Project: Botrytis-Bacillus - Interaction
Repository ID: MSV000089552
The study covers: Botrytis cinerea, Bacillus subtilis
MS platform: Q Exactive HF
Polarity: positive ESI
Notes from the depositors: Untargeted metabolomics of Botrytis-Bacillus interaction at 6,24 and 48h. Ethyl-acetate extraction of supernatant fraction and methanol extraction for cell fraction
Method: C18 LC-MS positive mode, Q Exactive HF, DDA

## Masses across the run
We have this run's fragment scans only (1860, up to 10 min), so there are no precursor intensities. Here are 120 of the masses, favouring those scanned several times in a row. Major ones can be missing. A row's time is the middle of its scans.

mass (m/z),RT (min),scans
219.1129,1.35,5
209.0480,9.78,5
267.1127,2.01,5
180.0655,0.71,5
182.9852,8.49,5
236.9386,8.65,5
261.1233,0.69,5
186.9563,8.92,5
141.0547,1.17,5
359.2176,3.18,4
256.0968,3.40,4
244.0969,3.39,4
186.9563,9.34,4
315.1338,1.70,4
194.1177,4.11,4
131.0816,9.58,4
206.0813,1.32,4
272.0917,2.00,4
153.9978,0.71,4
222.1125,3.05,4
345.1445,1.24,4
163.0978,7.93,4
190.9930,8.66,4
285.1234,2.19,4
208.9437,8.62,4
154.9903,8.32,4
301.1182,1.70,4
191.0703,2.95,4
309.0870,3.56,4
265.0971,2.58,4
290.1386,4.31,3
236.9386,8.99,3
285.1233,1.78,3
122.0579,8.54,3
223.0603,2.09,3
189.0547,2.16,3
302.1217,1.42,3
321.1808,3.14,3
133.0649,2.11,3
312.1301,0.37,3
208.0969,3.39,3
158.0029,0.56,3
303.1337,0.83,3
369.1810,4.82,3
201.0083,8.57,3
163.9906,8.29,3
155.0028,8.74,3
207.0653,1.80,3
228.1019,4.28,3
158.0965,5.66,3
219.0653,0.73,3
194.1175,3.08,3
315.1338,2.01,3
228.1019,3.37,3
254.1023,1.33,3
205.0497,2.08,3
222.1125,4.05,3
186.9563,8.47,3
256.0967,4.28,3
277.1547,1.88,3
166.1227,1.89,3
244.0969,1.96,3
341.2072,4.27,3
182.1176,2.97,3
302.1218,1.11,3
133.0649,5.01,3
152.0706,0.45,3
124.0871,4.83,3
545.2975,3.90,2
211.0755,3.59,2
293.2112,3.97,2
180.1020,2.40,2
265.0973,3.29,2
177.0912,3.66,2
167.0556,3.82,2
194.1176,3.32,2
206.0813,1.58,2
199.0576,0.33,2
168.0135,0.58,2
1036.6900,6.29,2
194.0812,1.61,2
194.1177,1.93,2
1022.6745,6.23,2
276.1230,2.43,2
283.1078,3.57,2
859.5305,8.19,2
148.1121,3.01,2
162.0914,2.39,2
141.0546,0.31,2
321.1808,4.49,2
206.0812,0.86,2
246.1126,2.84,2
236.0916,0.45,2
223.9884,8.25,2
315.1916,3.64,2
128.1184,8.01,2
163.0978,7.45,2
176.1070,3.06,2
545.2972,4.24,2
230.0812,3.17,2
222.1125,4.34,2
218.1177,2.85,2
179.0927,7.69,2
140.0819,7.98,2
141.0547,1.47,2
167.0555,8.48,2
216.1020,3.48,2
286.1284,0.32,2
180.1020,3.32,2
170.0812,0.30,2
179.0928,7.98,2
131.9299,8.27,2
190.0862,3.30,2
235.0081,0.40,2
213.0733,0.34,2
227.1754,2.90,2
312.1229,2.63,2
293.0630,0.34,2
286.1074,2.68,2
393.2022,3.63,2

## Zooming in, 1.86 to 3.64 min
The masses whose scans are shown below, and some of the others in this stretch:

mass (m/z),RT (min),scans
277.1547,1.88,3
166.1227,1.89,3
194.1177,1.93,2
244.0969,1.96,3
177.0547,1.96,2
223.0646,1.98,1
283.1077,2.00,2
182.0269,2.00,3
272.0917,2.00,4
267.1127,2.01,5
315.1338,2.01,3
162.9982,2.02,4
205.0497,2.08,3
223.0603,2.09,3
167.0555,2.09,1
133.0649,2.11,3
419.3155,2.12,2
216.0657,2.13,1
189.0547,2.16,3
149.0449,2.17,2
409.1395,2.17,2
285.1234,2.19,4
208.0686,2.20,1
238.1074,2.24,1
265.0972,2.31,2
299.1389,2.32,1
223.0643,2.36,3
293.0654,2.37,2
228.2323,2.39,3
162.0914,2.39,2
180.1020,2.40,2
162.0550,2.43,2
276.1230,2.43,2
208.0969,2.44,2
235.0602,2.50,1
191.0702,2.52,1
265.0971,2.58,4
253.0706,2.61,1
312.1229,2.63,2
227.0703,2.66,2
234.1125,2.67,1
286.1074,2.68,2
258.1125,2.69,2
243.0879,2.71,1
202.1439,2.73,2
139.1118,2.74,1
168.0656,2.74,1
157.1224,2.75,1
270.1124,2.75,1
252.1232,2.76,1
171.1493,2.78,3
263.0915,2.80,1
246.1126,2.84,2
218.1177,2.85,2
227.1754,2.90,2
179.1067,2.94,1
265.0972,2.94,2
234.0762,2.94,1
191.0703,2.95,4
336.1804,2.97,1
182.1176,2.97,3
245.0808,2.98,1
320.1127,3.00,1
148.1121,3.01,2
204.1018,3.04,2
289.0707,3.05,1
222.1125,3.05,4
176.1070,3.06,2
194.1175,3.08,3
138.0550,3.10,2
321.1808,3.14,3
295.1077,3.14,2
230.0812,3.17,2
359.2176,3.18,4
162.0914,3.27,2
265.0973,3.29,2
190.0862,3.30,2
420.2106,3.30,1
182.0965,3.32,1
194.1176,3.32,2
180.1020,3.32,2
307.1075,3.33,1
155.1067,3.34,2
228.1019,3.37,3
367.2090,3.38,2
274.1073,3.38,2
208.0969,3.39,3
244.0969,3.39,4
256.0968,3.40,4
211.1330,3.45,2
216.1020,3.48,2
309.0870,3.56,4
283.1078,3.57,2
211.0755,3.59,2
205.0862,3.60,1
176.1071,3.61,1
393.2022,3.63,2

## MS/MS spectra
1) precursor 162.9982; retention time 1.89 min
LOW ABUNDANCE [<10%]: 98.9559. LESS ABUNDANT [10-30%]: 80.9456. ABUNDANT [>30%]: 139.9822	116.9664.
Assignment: Reads as inorganic or metal-containing ion. Estimated probability 0.80.

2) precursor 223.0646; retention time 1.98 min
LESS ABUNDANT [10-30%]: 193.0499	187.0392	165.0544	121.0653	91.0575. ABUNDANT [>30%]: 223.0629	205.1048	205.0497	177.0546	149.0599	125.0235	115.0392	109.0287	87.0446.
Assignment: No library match. No confident formula. Fragments with one fitting formula: 121.0653 C8H9O+, 115.0392 C5H7O3+, 87.0446 C4H7O2+.

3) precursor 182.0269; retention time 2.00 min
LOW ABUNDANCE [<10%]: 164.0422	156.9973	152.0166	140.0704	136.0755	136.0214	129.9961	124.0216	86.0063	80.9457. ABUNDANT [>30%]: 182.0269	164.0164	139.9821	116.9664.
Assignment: Likely formula C8H7NO2S ([M+H]+, ion C8H8NO2S+). Estimated probability 0.88.
Ranked candidates for C8H7NO2S [M+H]+:
  OCc1ccc(-c2nccs2)o1 (in silico), p=0.21
  something else, p=0.79

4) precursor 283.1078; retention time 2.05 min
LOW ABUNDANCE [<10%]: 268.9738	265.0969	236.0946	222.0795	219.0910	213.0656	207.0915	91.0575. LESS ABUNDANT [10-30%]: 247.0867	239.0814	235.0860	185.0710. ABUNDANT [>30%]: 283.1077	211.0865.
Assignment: Likely formula C16H14N2O3 ([M+H]+, ion C16H15N2O3+). Estimated probability 0.86.

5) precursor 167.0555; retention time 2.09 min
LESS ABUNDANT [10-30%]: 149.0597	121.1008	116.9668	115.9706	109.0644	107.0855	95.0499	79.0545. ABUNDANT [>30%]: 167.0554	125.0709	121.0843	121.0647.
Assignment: Reads as inorganic or metal-containing ion. A better scan would help confirm this. Estimated probability 0.78.

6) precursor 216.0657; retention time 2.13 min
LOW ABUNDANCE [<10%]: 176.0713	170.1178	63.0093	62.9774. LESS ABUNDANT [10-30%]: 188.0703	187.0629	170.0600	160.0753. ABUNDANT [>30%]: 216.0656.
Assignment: Likely formula C12H9NO3 ([M+H]+, ion C12H10NO3+). Estimated probability 0.89.

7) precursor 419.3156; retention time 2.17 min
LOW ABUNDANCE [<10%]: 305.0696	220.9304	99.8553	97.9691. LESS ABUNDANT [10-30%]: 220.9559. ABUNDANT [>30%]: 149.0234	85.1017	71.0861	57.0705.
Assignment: Likely formula C26H42O4 ([M+H]+, ion C26H43O4+). Estimated probability 0.97. Class: Benzene and substituted derivatives.

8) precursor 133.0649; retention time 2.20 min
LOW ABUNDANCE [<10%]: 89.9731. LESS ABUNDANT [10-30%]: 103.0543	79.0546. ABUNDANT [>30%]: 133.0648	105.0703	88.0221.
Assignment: The ion is C9H9O+. Estimated probability 1.00.

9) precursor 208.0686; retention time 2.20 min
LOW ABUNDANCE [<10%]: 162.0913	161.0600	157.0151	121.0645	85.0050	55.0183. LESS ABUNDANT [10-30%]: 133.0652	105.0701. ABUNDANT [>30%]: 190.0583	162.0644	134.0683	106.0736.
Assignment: The ion is C11H11O4+. What was isolated is the M+1 isotope of that ion.

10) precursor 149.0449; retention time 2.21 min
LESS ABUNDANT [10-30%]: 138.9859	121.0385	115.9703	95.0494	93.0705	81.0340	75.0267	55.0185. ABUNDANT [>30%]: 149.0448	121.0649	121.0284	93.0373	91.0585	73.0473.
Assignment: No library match. No confident formula. Fragments with one fitting formula: 95.0494 C6H7O+, 81.0340 C5H5O+.

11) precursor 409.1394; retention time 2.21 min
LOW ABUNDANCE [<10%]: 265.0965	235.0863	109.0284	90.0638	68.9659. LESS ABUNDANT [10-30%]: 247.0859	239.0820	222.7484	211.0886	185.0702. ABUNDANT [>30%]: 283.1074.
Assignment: Best ion formula, uncertain: C22H21N2O6+. Estimated probability 0.66.

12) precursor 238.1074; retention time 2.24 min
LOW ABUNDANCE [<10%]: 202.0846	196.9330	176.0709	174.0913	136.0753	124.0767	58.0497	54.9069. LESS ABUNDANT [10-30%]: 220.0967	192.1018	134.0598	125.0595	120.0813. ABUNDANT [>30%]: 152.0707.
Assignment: Likely formula C12H15NO4 ([M+H]+, ion C12H16NO4+). Estimated probability 0.75.

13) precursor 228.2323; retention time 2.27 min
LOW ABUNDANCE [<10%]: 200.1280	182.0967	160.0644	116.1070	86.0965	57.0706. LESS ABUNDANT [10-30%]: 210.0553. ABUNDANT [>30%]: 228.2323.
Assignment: The ion is C14H30NO+. A better scan would help confirm this.

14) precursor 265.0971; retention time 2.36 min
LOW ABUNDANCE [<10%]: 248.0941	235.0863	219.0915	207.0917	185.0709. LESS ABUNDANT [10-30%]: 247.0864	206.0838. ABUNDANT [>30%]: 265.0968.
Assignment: Likely Perlolyrine, OCc1ccc(-c2nccc3c2[nH]c2ccccc23)o1 (C16H12N2O2, [M+H]+). Estimated probability 0.74.
Ranked candidates for C16H12N2O2 [M+H]+:
  Perlolyrine, OCc1ccc(-c2nccc3c2[nH]c2ccccc23)o1, p=0.74
  something else, p=0.26

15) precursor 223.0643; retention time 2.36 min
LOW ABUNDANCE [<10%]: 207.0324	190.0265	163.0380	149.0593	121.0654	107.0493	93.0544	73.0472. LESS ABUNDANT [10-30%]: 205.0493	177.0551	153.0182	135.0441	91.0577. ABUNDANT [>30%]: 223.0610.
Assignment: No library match. No confident formula. Fragments with one fitting formula: 121.0654 C8H9O+, 107.0493 C7H7O+, 93.0544 C3H9O3+.

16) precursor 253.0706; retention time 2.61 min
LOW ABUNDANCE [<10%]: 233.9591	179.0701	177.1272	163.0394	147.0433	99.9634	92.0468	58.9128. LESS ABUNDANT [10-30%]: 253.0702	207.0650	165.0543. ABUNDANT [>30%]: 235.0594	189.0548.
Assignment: The ion is C12H13O6+. This ion alone may not settle the call.

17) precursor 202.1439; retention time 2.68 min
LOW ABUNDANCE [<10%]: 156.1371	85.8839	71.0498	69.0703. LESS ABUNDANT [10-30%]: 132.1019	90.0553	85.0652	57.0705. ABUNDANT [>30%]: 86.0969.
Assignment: Likely formula C10H19NO3 ([M+H]+, ion C10H20NO3+). Estimated probability 0.99.

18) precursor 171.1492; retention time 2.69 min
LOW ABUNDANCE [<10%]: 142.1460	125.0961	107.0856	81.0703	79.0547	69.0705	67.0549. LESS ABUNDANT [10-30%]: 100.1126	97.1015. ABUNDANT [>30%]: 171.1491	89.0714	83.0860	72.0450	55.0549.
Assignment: Likely formula C9H18N2O ([M+H]+, ion C9H19N2O+). Estimated probability 0.90.
Ranked candidates for C9H18N2O [M+H]+:
  3-Cyclohexyl-1,1-dimethylurea, CN(C)C(=O)NC1CCCCC1, p=0.49
  something else, p=0.51

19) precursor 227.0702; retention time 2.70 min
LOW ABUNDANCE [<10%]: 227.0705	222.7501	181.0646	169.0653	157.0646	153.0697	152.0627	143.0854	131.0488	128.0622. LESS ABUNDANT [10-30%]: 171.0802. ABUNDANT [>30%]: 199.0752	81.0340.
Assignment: The ion is C14H11O3+. Estimated probability 1.00.

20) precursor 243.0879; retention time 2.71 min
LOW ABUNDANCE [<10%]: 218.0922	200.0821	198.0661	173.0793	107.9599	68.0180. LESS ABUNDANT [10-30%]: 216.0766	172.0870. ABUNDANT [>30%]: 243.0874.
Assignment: [M+H]+ of C12H10N4O2: lumichrome, Cc1cc2nc3[nH]c(=O)[nH]c(=O)c3nc2cc1C. Estimated probability 0.94.
Ranked candidates for C12H10N4O2 [M+H]+:
  lumichrome, Cc1cc2nc3[nH]c(=O)[nH]c(=O)c3nc2cc1C, p=0.94
  something else, p=0.06

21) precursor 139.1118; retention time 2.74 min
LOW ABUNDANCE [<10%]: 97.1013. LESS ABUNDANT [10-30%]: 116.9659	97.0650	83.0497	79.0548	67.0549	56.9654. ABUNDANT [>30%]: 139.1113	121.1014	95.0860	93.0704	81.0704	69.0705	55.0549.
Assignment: The ion is C9H15O+. Estimated probability 1.00.

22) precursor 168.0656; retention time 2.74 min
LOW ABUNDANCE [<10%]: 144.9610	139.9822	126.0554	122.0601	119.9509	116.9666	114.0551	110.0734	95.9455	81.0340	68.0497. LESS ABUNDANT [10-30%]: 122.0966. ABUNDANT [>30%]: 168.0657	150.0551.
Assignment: Likely formula C8H9NO3 ([M+H]+, ion C8H10NO3+). Estimated probability 0.98.

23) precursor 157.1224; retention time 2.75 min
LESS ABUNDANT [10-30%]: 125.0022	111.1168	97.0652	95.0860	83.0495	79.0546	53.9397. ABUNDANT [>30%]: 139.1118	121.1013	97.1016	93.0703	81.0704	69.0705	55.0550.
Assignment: Tentatively Delta-nonalactone, CCCCC1CCCC(=O)O1 or a related isomer (C9H16O2, [M+H]+). Estimated probability 0.50. Class: Lactones.
Ranked candidates for C9H16O2 [M+H]+:
  Delta-nonalactone, CCCCC1CCCC(=O)O1, p=0.28
  -Nonanolactone, CCCCCC1CCC(=O)O1, p=0.14
  3-Methyl-4-octanolide, CCCCC1OC(=O)CC1C, p=0.05
  4-Hydroxynonenal, CCCCCC(O)C=CC=O, p=0.03
  something else, p=0.50

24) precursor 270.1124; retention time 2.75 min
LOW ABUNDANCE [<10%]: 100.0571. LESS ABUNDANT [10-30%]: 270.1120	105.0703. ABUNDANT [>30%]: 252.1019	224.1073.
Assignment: Likely formula C16H15NO3 ([M+H]+, ion C16H16NO3+). Estimated probability 0.98.

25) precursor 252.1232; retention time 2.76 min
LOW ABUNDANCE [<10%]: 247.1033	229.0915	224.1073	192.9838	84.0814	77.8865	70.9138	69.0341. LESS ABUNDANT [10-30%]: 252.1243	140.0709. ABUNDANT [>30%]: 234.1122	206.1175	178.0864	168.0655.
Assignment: The ion is C13H18NO4+. Estimated probability 1.00.

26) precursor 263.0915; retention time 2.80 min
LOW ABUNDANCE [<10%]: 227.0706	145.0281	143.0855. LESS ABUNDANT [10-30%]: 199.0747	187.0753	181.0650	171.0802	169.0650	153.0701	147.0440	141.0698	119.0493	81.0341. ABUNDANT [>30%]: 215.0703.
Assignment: Likely formula C14H14O5 ([M+H]+, ion C14H15O5+). Estimated probability 0.92.

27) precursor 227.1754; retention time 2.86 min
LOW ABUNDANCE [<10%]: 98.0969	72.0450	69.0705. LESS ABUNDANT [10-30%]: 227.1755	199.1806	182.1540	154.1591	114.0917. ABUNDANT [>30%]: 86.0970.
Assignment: The ion is C12H23N2O2+. Estimated probability 1.00.

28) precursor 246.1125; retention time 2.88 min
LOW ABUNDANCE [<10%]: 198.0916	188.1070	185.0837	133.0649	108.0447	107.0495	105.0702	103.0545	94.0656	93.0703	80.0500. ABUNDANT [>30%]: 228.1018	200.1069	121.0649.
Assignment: The ion is C14H16NO3+. Estimated probability 1.00.

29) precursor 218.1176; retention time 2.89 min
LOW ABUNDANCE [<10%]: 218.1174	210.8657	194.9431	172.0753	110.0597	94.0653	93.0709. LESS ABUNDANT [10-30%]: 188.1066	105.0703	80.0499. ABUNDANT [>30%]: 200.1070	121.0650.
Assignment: Likely formula C13H15NO2 ([M+H]+, ion C13H16NO2+). Estimated probability 0.88.
Ranked candidates for C13H15NO2 [M+H]+:
  OCc1cccn1CCc1ccc(O)cc1 (in silico), p=0.14
  [4-[[3-(hydroxymethyl)pyrrol-1-yl]methyl]phenyl]methanol, OCc1ccc(Cn2ccc(CO)c2)cc1, p=0.05
  something else, p=0.81

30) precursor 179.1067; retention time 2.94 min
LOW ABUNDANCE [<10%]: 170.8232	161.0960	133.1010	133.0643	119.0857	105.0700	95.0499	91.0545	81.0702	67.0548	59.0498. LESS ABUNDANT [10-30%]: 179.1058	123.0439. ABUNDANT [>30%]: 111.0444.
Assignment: The ion is C11H15O2+. Estimated probability 1.00.

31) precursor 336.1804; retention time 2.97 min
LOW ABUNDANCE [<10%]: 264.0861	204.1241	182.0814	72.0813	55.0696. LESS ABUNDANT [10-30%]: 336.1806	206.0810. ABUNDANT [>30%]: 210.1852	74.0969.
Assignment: The ion is best explained as C18H26NO5+.

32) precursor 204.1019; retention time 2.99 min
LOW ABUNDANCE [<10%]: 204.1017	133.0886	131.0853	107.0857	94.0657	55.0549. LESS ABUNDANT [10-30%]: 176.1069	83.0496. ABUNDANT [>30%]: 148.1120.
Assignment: The ion is C12H14NO2+. Estimated probability 0.99.

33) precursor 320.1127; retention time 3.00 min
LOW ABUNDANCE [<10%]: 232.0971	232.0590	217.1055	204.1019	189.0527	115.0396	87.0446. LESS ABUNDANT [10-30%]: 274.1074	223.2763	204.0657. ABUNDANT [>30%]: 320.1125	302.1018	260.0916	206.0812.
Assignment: Likely formula C16H17NO6 ([M+H]+, ion C16H18NO6+). Estimated probability 0.99.

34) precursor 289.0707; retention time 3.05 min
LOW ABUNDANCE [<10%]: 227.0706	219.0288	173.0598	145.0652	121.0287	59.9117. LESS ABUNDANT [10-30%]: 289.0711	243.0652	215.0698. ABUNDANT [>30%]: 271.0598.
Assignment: Likely formula C15H12O6 ([M+H]+, ion C15H13O6+). Estimated probability 0.95.

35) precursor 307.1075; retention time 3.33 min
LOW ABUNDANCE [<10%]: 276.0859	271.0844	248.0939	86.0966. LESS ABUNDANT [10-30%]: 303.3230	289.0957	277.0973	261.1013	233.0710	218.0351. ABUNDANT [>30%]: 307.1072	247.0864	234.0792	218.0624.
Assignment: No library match. No confident formula. Mass differences fit CH2O to 277.0973, C2H4O2 to 247.0864. Fragments with one fitting formula: 86.0966 C5H12N+.

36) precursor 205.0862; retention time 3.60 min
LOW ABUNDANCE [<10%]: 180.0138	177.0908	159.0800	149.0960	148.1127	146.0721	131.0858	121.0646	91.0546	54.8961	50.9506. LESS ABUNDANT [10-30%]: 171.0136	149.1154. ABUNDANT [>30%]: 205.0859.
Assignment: Best ion formula, uncertain: C12H13O3+. A better scan would help confirm this.

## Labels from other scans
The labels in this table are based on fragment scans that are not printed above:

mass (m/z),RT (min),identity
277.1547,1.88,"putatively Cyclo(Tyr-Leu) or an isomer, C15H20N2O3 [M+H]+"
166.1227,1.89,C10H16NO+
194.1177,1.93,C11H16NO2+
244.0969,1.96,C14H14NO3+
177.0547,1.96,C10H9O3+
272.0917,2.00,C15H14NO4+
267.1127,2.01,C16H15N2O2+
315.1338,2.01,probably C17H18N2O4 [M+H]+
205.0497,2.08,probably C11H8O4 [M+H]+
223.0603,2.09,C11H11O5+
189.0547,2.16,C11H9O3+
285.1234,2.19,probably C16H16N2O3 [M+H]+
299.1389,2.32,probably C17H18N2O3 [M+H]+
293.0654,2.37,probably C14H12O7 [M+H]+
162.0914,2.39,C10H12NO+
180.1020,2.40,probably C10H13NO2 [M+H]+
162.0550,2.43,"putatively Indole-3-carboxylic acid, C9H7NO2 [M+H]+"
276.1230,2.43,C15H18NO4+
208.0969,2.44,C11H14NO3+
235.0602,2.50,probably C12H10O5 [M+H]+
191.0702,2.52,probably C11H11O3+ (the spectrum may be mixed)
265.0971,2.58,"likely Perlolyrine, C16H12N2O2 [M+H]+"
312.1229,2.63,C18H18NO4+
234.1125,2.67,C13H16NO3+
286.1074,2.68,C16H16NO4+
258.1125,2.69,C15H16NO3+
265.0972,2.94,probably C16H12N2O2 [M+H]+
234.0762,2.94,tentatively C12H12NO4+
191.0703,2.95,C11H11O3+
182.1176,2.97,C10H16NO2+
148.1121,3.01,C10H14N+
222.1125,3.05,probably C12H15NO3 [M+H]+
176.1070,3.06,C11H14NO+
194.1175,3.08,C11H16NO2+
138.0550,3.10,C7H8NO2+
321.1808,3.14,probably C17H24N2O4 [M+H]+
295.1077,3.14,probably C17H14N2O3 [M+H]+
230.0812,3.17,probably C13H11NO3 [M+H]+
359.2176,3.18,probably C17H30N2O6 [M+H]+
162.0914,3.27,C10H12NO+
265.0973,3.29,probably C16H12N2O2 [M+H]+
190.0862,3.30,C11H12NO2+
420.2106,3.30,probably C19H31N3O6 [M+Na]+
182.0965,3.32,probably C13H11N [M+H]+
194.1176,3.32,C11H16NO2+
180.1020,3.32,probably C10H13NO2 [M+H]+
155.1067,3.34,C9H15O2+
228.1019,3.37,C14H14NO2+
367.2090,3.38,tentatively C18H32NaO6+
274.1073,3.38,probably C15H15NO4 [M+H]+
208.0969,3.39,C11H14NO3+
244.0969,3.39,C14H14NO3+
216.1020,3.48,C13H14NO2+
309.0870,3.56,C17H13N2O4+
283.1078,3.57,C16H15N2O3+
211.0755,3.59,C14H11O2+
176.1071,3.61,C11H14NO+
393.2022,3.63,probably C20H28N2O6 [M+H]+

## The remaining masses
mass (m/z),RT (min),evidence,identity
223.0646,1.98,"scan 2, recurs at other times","no label (perhaps background, or a peak's tail)"
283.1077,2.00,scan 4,probably C16H14N2O3 [M+H]+
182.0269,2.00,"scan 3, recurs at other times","probably C8H7NO2S [M+H]+ (perhaps background, or a peak's tail)"
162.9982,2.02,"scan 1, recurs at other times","probably an inorganic or metal-containing ion (perhaps background, or a peak's tail)"
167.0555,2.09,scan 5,probably an inorganic or metal-containing ion
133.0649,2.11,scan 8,C9H9O+
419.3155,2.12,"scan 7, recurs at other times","probably C26H42O4 [M+H]+ (perhaps background, or a peak's tail)"
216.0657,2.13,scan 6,probably C12H9NO3 [M+H]+
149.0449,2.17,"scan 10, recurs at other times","no label (perhaps background, or a peak's tail)"
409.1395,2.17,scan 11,tentatively C22H21N2O6+
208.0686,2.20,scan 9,perhaps an isotope peak of C11H11O4+
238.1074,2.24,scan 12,probably C12H15NO4 [M+H]+
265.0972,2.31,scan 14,"likely Perlolyrine, C16H12N2O2 [M+H]+"
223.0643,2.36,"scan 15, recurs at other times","no label (perhaps background, or a peak's tail)"
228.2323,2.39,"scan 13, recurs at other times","probably C14H30NO+ (perhaps background, or a peak's tail)"
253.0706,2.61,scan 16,probably C12H13O6+
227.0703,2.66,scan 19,C14H11O3+
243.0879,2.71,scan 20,"lumichrome, C12H10N4O2 [M+H]+"
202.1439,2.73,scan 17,probably C10H19NO3 [M+H]+
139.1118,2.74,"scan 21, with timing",probably [M+H-H2O]+ of the molecule that gives 157.1224 (tentatively Delta-nonalactone or an isomer)
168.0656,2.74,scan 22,probably C8H9NO3 [M+H]+
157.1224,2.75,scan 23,"tentatively Delta-nonalactone or an isomer, C9H16O2 [M+H]+"
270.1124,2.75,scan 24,probably C16H15NO3 [M+H]+
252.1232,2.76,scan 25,C13H18NO4+
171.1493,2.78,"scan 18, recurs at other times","probably C9H18N2O [M+H]+ (perhaps background, or a peak's tail)"
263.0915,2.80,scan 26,probably C14H14O5 [M+H]+
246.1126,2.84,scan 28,C14H16NO3+
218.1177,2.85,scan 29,probably C13H15NO2 [M+H]+
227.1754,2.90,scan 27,C12H23N2O2+
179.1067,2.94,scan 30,C11H15O2+
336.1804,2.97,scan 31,C18H26NO5+
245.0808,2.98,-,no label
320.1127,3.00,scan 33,probably C16H17NO6 [M+H]+
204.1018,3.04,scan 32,C12H14NO2+
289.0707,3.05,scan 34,probably C15H12O6 [M+H]+
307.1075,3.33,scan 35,no label
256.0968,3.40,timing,probably [M+H-H2O]+ of the molecule that gives 274.1073 (C15H15NO4)
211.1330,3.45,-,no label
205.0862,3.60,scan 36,tentatively C12H13O3+

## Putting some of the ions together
- At 2.75 min, 2 masses probably come from one molecule, tentatively Delta-nonalactone or an isomer (C9H16O2): 157.1224 [M+H]+ and 139.1118 [M+H-H2O]+.
- At 3.38 min, 2 masses probably come from one molecule, C15H15NO4: 274.1073 [M+H]+ and 256.0968 [M+H-H2O]+.